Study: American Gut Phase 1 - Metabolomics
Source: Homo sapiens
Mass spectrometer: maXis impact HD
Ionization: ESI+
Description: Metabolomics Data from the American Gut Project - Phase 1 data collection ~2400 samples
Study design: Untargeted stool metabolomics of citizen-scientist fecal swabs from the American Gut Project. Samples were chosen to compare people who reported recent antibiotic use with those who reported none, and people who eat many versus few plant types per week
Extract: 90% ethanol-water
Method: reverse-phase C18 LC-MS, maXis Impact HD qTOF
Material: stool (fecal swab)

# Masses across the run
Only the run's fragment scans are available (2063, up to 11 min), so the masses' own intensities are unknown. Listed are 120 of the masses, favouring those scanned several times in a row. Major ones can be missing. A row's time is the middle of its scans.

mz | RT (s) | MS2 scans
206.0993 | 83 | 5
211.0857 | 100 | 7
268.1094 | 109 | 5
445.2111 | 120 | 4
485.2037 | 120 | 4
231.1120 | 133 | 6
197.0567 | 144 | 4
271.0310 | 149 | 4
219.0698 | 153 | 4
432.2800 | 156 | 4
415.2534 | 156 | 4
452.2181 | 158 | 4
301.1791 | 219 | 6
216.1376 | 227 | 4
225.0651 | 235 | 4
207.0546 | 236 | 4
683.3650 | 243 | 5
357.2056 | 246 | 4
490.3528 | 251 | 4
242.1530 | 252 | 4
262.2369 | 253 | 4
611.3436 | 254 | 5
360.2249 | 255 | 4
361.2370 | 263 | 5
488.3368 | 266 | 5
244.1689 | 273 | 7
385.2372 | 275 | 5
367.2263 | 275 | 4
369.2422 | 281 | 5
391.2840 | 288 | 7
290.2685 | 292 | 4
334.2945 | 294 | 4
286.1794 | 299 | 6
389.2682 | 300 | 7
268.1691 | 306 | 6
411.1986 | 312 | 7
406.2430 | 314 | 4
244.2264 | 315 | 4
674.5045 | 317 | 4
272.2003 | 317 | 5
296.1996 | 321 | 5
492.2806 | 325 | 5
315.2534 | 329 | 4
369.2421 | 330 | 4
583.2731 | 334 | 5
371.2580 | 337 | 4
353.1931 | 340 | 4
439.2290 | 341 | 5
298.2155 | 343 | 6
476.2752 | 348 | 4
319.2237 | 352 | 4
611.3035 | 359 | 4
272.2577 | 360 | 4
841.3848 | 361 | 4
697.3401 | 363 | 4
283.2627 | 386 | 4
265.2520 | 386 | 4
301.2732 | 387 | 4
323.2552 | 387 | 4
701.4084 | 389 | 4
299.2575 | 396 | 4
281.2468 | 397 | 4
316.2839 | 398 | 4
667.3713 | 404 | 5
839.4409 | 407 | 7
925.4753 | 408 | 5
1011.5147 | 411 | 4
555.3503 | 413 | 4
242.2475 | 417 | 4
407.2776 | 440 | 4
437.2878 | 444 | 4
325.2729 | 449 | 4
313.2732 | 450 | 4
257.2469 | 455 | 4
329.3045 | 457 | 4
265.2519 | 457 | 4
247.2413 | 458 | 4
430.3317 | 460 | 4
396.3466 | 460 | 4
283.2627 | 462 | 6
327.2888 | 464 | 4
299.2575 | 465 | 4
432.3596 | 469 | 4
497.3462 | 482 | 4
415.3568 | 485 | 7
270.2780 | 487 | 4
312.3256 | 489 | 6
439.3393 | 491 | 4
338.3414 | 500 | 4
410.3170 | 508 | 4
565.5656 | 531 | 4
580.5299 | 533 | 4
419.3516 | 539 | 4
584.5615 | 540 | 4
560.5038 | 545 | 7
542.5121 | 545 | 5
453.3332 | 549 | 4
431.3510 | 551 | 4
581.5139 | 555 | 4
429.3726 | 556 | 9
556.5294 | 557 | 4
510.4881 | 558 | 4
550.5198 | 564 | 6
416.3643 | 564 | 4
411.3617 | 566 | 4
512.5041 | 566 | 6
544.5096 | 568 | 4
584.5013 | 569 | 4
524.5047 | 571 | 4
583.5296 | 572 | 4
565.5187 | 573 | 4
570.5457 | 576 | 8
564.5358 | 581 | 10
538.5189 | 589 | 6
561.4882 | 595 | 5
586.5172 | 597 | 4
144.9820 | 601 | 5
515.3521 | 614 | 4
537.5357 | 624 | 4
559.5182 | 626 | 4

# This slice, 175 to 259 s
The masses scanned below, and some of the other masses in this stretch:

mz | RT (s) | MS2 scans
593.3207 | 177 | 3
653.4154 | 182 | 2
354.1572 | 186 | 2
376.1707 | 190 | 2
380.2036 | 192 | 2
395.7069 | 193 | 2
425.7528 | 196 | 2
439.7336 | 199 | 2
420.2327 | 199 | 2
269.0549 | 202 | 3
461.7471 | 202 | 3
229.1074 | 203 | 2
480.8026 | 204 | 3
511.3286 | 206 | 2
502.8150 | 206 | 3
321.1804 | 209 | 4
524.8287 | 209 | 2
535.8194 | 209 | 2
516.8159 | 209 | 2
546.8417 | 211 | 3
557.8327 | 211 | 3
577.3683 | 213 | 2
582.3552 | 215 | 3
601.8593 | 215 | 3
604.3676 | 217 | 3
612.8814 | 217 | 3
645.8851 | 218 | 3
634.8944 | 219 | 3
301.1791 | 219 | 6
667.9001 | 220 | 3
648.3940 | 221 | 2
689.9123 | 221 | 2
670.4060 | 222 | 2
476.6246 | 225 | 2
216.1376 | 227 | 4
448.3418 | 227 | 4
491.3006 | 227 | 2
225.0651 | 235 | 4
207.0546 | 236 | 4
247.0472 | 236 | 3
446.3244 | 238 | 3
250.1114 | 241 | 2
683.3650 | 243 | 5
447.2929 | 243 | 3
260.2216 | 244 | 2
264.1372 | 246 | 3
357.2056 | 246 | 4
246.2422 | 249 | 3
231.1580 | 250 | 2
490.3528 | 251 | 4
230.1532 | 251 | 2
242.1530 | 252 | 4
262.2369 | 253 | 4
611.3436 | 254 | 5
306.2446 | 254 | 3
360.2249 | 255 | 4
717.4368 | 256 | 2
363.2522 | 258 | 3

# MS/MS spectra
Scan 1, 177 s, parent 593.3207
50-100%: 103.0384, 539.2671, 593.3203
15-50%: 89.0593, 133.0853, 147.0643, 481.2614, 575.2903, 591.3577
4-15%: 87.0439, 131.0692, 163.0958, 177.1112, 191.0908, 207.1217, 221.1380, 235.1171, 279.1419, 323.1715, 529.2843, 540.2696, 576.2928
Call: Fragments with one fitting formula: 103.0384 C4H7O3+, 89.0593 C4H9O2+, 87.0439 C4H7O2+.

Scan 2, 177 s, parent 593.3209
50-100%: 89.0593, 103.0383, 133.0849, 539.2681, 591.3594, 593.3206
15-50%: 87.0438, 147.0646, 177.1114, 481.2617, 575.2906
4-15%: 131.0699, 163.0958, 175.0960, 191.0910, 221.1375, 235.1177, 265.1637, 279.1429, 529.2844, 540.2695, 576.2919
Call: Fragments with one fitting formula: 131.0699 C6H11O3+, 103.0383 C4H7O3+, 89.0593 C4H9O2+, 87.0438 C4H7O2+.

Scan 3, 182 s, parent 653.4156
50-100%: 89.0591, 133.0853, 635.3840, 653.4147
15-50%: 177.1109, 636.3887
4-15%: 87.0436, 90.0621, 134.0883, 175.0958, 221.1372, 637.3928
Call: Fragments with one fitting formula: 89.0591 C4H9O2+, 87.0436 C4H7O2+.

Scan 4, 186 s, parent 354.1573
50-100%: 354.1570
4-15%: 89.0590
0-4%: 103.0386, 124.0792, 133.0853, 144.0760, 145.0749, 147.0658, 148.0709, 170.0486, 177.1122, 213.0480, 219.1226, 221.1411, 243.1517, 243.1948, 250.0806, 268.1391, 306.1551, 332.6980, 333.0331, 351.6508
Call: Fragments with one fitting formula: 145.0749 C9H9N2+, 144.0760 C5H10N3O2+, 103.0386 C4H7O3+, 89.0590 C4H9O2+.

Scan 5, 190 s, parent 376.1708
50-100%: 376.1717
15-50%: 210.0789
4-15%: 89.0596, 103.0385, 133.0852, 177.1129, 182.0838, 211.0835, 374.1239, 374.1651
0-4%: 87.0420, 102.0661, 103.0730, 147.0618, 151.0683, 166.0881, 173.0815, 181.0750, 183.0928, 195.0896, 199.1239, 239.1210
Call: Fragments with one fitting formula: 103.0385 C4H7O3+, 89.0596 C4H9O2+.

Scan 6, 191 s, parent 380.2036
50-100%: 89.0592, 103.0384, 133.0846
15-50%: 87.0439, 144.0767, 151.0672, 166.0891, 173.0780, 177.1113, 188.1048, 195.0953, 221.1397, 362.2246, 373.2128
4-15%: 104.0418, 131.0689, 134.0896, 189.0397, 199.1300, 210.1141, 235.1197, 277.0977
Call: Reads as magnesium adduct ion (MgC17H30N3O5+). Estimated probability 0.62.

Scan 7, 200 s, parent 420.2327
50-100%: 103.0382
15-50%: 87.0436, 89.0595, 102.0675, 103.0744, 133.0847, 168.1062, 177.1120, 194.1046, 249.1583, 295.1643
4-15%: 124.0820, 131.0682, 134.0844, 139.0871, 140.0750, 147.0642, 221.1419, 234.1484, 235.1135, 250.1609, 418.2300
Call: Fragments with one fitting formula: 103.0382 C4H7O3+, 89.0595 C4H9O2+, 87.0436 C4H7O2+.

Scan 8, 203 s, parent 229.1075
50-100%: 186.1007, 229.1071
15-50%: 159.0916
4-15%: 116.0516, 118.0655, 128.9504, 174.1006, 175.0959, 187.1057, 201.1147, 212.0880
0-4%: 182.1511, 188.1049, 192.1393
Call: Ion formula probably C12H13N4O+. The call may need more than this one scan.

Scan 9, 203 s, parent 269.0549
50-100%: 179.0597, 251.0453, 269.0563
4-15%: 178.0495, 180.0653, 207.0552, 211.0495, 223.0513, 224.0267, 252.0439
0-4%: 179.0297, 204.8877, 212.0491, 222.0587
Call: Likely Phenazine-1,6-dicarboxylic acid, O=C(O)c1cccc2nc3c(C(=O)O)cccc3nc12 (C14H8N2O4, [M+H]+). Estimated probability 0.76. Class: Diazanaphthalenes.
Fragment ions: 179.0597 C12H7N2+; 207.0552 C13H7N2O+; 211.0495 C12H7N2O2+; 269.0563 C14H9N2O4+ (precursor)
Structure candidates for C14H8N2O4 [M+H]+, most likely first: Phenazine-1,6-dicarboxylic acid, O=C(O)c1cccc2nc3c(C(=O)O)cccc3nc12 0.76; none of these 0.24

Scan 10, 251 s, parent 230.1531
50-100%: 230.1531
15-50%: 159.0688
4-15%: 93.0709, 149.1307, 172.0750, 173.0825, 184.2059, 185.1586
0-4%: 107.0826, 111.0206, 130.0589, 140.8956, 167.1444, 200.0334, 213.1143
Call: C15H20NO+; most likely C15H19NO as [M+H]+. No structure assigned.

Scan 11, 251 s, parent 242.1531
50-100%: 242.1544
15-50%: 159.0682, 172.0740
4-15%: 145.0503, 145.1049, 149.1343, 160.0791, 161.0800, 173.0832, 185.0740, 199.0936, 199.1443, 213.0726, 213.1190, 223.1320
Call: The ion is C16H20NO+.

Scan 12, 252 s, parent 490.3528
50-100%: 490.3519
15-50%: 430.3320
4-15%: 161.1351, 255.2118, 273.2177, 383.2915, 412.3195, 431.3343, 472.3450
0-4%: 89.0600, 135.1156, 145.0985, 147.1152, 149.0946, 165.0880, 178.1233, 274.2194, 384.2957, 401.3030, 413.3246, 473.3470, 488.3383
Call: The ion is C29H48NO5+. This scan alone may not settle the call. Estimated probability 0.93.
Fragment ions: 135.1156 C10H15+; 383.2915 C26H39O2+; 401.3030 C26H41O3+; 412.3195 C27H42NO2+; 430.3320 C27H44NO3+; 490.3519 C29H48NO5+ (precursor)

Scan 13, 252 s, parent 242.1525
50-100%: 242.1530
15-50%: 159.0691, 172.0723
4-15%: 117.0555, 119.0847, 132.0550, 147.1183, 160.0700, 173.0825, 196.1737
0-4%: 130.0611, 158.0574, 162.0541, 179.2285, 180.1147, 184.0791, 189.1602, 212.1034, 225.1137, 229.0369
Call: The ion is C16H20NO+. This scan alone may not settle the call.

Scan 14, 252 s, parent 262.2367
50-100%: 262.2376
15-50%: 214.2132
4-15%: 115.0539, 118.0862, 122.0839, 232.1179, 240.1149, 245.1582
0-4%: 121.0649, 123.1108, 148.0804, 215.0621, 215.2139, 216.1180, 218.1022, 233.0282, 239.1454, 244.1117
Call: The ion is C14H32NO3+. This scan alone may not settle the call.

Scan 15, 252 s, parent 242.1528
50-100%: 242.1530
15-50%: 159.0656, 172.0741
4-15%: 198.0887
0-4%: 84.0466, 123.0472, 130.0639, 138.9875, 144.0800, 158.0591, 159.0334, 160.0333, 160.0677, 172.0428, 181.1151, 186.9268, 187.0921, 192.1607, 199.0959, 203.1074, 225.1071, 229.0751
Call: The ion is C16H20NO+. This scan alone may not settle the call.

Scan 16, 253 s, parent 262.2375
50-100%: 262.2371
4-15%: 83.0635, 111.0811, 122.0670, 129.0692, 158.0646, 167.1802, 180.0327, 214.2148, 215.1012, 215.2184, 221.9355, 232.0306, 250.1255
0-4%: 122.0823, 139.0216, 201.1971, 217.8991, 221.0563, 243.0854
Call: Ion formula probably C14H32NO3+. This scan alone may not settle the call.

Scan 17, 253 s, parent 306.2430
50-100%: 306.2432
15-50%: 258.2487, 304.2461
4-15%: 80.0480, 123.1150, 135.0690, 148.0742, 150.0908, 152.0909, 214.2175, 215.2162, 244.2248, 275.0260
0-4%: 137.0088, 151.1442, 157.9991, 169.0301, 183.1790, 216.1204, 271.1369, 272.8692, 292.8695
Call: The ion is C19H32NO2+. This scan alone may not settle the call.

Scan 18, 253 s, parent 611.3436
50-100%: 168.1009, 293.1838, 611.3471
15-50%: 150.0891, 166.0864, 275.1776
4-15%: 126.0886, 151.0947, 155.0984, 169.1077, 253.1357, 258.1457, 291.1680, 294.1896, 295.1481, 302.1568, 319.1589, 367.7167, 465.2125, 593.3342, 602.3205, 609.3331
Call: Fragments with one fitting formula: 169.1077 C7H13N4O+, 166.0864 C9H12NO2+. Candidate ion formulas, none certain: C33H47N4O7+ 0.20.

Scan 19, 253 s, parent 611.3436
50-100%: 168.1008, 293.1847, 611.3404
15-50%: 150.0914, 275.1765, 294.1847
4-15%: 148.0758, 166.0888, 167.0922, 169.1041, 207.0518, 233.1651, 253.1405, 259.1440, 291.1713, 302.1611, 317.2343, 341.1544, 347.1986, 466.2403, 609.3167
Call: C33H47N4O7+; most likely C33H46N4O7 as [M+H]+. No structure assigned. Estimated probability 0.78.
Fragment ions: 148.0758 C9H10NO+; 150.0914 C9H12NO+; 167.0922 C7H11N4O+; 168.1008 C9H14NO2+; 233.1651 C14H21N2O+; 259.1440 C15H19N2O2+; 293.1847 C16H25N2O3+; 294.1847 C20H24NO+; 347.1986 C24H27O2+; 611.3404 C33H47N4O7+ (precursor)

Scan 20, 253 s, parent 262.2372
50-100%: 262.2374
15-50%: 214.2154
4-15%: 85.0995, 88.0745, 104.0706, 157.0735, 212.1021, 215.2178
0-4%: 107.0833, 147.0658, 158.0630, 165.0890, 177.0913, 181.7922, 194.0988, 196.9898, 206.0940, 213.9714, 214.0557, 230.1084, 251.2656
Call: Ion formula probably C14H32NO3+. Estimated probability 0.79.
Fragment ions: 88.0745 C4H10NO+; 104.0706 C4H10NO2+; 214.2154 C13H28NO+; 262.2374 C14H32NO3+ (precursor)

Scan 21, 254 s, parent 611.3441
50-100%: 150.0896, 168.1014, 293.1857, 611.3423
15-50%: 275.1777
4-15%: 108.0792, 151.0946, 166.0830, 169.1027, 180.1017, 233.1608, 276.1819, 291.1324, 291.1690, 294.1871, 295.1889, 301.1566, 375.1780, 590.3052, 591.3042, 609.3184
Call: C33H47N4O7+; most likely C33H46N4O7 as [M+H]+. No structure assigned. Estimated probability 0.79.
Fragment ions: 150.0896 C7H10N4+•; 168.1014 C9H14NO2+; 180.1017 C10H14NO2+; 233.1608 C9H21N4O3+; 275.1777 C21H23+; 276.1819 C16H24N2O2+•; 291.1324 C15H19N2O4+; 291.1690 C16H23N2O3+; 293.1857 C16H25N2O3+; 375.1780 C21H27O6+; 611.3423 C33H47N4O7+ (precursor)

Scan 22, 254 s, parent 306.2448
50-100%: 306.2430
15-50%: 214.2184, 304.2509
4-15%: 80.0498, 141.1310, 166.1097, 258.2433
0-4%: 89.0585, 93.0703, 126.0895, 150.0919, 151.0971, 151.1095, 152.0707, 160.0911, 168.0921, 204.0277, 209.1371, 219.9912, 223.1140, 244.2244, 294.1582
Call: Fragments with one fitting formula: 152.0707 C8H10NO2+, 93.0703 C7H9+, 80.0498 C5H6N+.

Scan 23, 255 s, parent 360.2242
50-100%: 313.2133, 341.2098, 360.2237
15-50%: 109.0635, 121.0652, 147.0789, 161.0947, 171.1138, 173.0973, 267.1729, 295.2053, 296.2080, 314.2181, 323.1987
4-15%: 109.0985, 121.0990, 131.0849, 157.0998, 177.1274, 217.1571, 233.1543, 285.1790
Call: Fragments with one fitting formula: 131.0849 C10H11+, 121.0652 C8H9O+.

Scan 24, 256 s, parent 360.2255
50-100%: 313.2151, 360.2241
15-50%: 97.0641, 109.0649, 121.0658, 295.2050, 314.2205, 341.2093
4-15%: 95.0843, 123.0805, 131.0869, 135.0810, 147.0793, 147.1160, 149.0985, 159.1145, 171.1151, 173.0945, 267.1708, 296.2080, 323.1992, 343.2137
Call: Fragments with one fitting formula: 147.1160 C11H15+, 123.0805 C8H11O+, 109.0649 C7H9O+.

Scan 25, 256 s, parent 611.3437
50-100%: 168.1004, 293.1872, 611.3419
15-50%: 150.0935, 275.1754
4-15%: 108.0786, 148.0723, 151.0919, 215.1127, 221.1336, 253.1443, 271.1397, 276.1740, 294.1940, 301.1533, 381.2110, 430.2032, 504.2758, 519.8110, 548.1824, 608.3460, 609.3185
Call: C33H47N4O7+; most likely C33H46N4O7 as [M+H]+. No structure assigned. Estimated probability 0.78. Class: Tetrapyrroles and derivatives. This scan alone may not settle the call.
Fragment ions: 215.1127 C8H15N4O3+; 253.1443 C15H17N4+; 271.1397 C11H19N4O4+; 275.1754 C16H23N2O2+; 276.1740 C20H22N+; 293.1872 C19H23N3+•; 294.1940 C16H26N2O3+•; 301.1533 C17H21N2O3+; 381.2110 C18H29N4O5+; 611.3419 C33H47N4O7+ (precursor)

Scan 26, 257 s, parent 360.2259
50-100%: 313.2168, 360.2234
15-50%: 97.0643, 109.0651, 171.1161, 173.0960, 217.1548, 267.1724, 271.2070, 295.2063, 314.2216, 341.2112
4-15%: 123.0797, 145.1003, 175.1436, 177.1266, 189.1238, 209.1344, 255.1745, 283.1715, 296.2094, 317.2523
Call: Fragments with one fitting formula: 171.1161 C13H15+, 145.1003 C11H13+, 109.0651 C7H9O+.

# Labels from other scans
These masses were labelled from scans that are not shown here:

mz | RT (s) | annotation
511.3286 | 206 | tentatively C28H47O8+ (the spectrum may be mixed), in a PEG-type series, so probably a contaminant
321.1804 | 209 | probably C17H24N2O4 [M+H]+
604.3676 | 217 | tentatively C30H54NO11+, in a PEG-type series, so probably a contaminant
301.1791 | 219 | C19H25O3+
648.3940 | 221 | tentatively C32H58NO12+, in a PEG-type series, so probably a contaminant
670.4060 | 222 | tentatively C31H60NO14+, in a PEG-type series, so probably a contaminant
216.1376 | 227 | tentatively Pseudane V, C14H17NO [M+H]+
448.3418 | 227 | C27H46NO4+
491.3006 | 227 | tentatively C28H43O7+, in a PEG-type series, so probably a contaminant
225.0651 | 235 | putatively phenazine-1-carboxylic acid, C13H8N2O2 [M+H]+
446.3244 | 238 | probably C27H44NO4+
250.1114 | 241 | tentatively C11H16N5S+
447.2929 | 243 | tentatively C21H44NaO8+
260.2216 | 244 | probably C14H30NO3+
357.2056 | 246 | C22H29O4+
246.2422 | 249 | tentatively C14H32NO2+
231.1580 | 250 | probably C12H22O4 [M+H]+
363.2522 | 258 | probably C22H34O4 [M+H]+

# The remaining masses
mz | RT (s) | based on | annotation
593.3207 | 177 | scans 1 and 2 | unknown
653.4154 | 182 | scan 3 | unknown
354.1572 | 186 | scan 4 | unknown
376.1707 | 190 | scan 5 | unknown
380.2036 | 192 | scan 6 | probably a magnesium adduct ion
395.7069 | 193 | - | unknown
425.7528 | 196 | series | probably an ethoxylated polymer, one of a series 44.026 Da apart in neutral mass
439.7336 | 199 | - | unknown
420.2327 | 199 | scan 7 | unknown
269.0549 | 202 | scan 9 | likely Phenazine-1,6-dicarboxylic acid, C14H8N2O4 [M+H]+
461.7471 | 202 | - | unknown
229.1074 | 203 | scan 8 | tentatively C12H13N4O+
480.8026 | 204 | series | probably an ethoxylated polymer, one of a series 44.026 Da apart in neutral mass
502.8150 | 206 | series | probably an ethoxylated polymer, one of a series 44.026 Da apart in neutral mass
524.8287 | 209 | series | probably an ethoxylated polymer, one of a series 44.026 Da apart in neutral mass
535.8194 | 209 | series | probably an ethoxylated polymer, one of a series 44.026 Da apart in neutral mass
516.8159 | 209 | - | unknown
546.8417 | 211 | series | probably an ethoxylated polymer, one of a series 44.026 Da apart in neutral mass
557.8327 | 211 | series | probably an ethoxylated polymer, one of a series 44.026 Da apart in neutral mass
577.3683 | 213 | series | probably an ethoxylated polymer, one of a series 44.026 Da apart in neutral mass
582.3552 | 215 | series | probably an ethoxylated polymer, one of a series 44.026 Da apart in neutral mass
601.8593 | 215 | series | probably an ethoxylated polymer, one of a series 44.026 Da apart in neutral mass
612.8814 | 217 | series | probably an ethoxylated polymer, one of a series 44.026 Da apart in neutral mass
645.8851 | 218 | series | probably an ethoxylated polymer, one of a series 44.026 Da apart in neutral mass
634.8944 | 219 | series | probably an ethoxylated polymer, one of a series 44.026 Da apart in neutral mass
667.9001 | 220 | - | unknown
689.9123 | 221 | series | probably an ethoxylated polymer, one of a series 44.026 Da apart in neutral mass
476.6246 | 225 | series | probably an ethoxylated polymer, one of a series 44.026 Da apart in neutral mass
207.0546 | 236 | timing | probably [M+H-H2O]+ of the molecule that gives 225.0651 (putatively phenazine-1-carboxylic acid)
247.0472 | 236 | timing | probably [M+Na]+ of the molecule that gives 225.0651 (putatively phenazine-1-carboxylic acid)
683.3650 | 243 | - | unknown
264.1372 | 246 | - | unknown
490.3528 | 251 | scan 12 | probably C29H48NO5+
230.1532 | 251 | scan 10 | probably C15H19NO [M+H]+
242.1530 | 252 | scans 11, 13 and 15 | probably C16H20NO+
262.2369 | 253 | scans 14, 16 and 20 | probably C14H32NO3+
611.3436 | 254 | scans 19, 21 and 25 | probably C33H46N4O7 [M+H]+
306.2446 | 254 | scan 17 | probably C19H32NO2+
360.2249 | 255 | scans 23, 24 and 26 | unknown
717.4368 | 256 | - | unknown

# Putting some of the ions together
- At 235 s, 3 masses probably come from one molecule, putatively phenazine-1-carboxylic acid (C13H8N2O2): 225.0651 [M+H]+, 247.0472 [M+Na]+ and 207.0546 [M+H-H2O]+.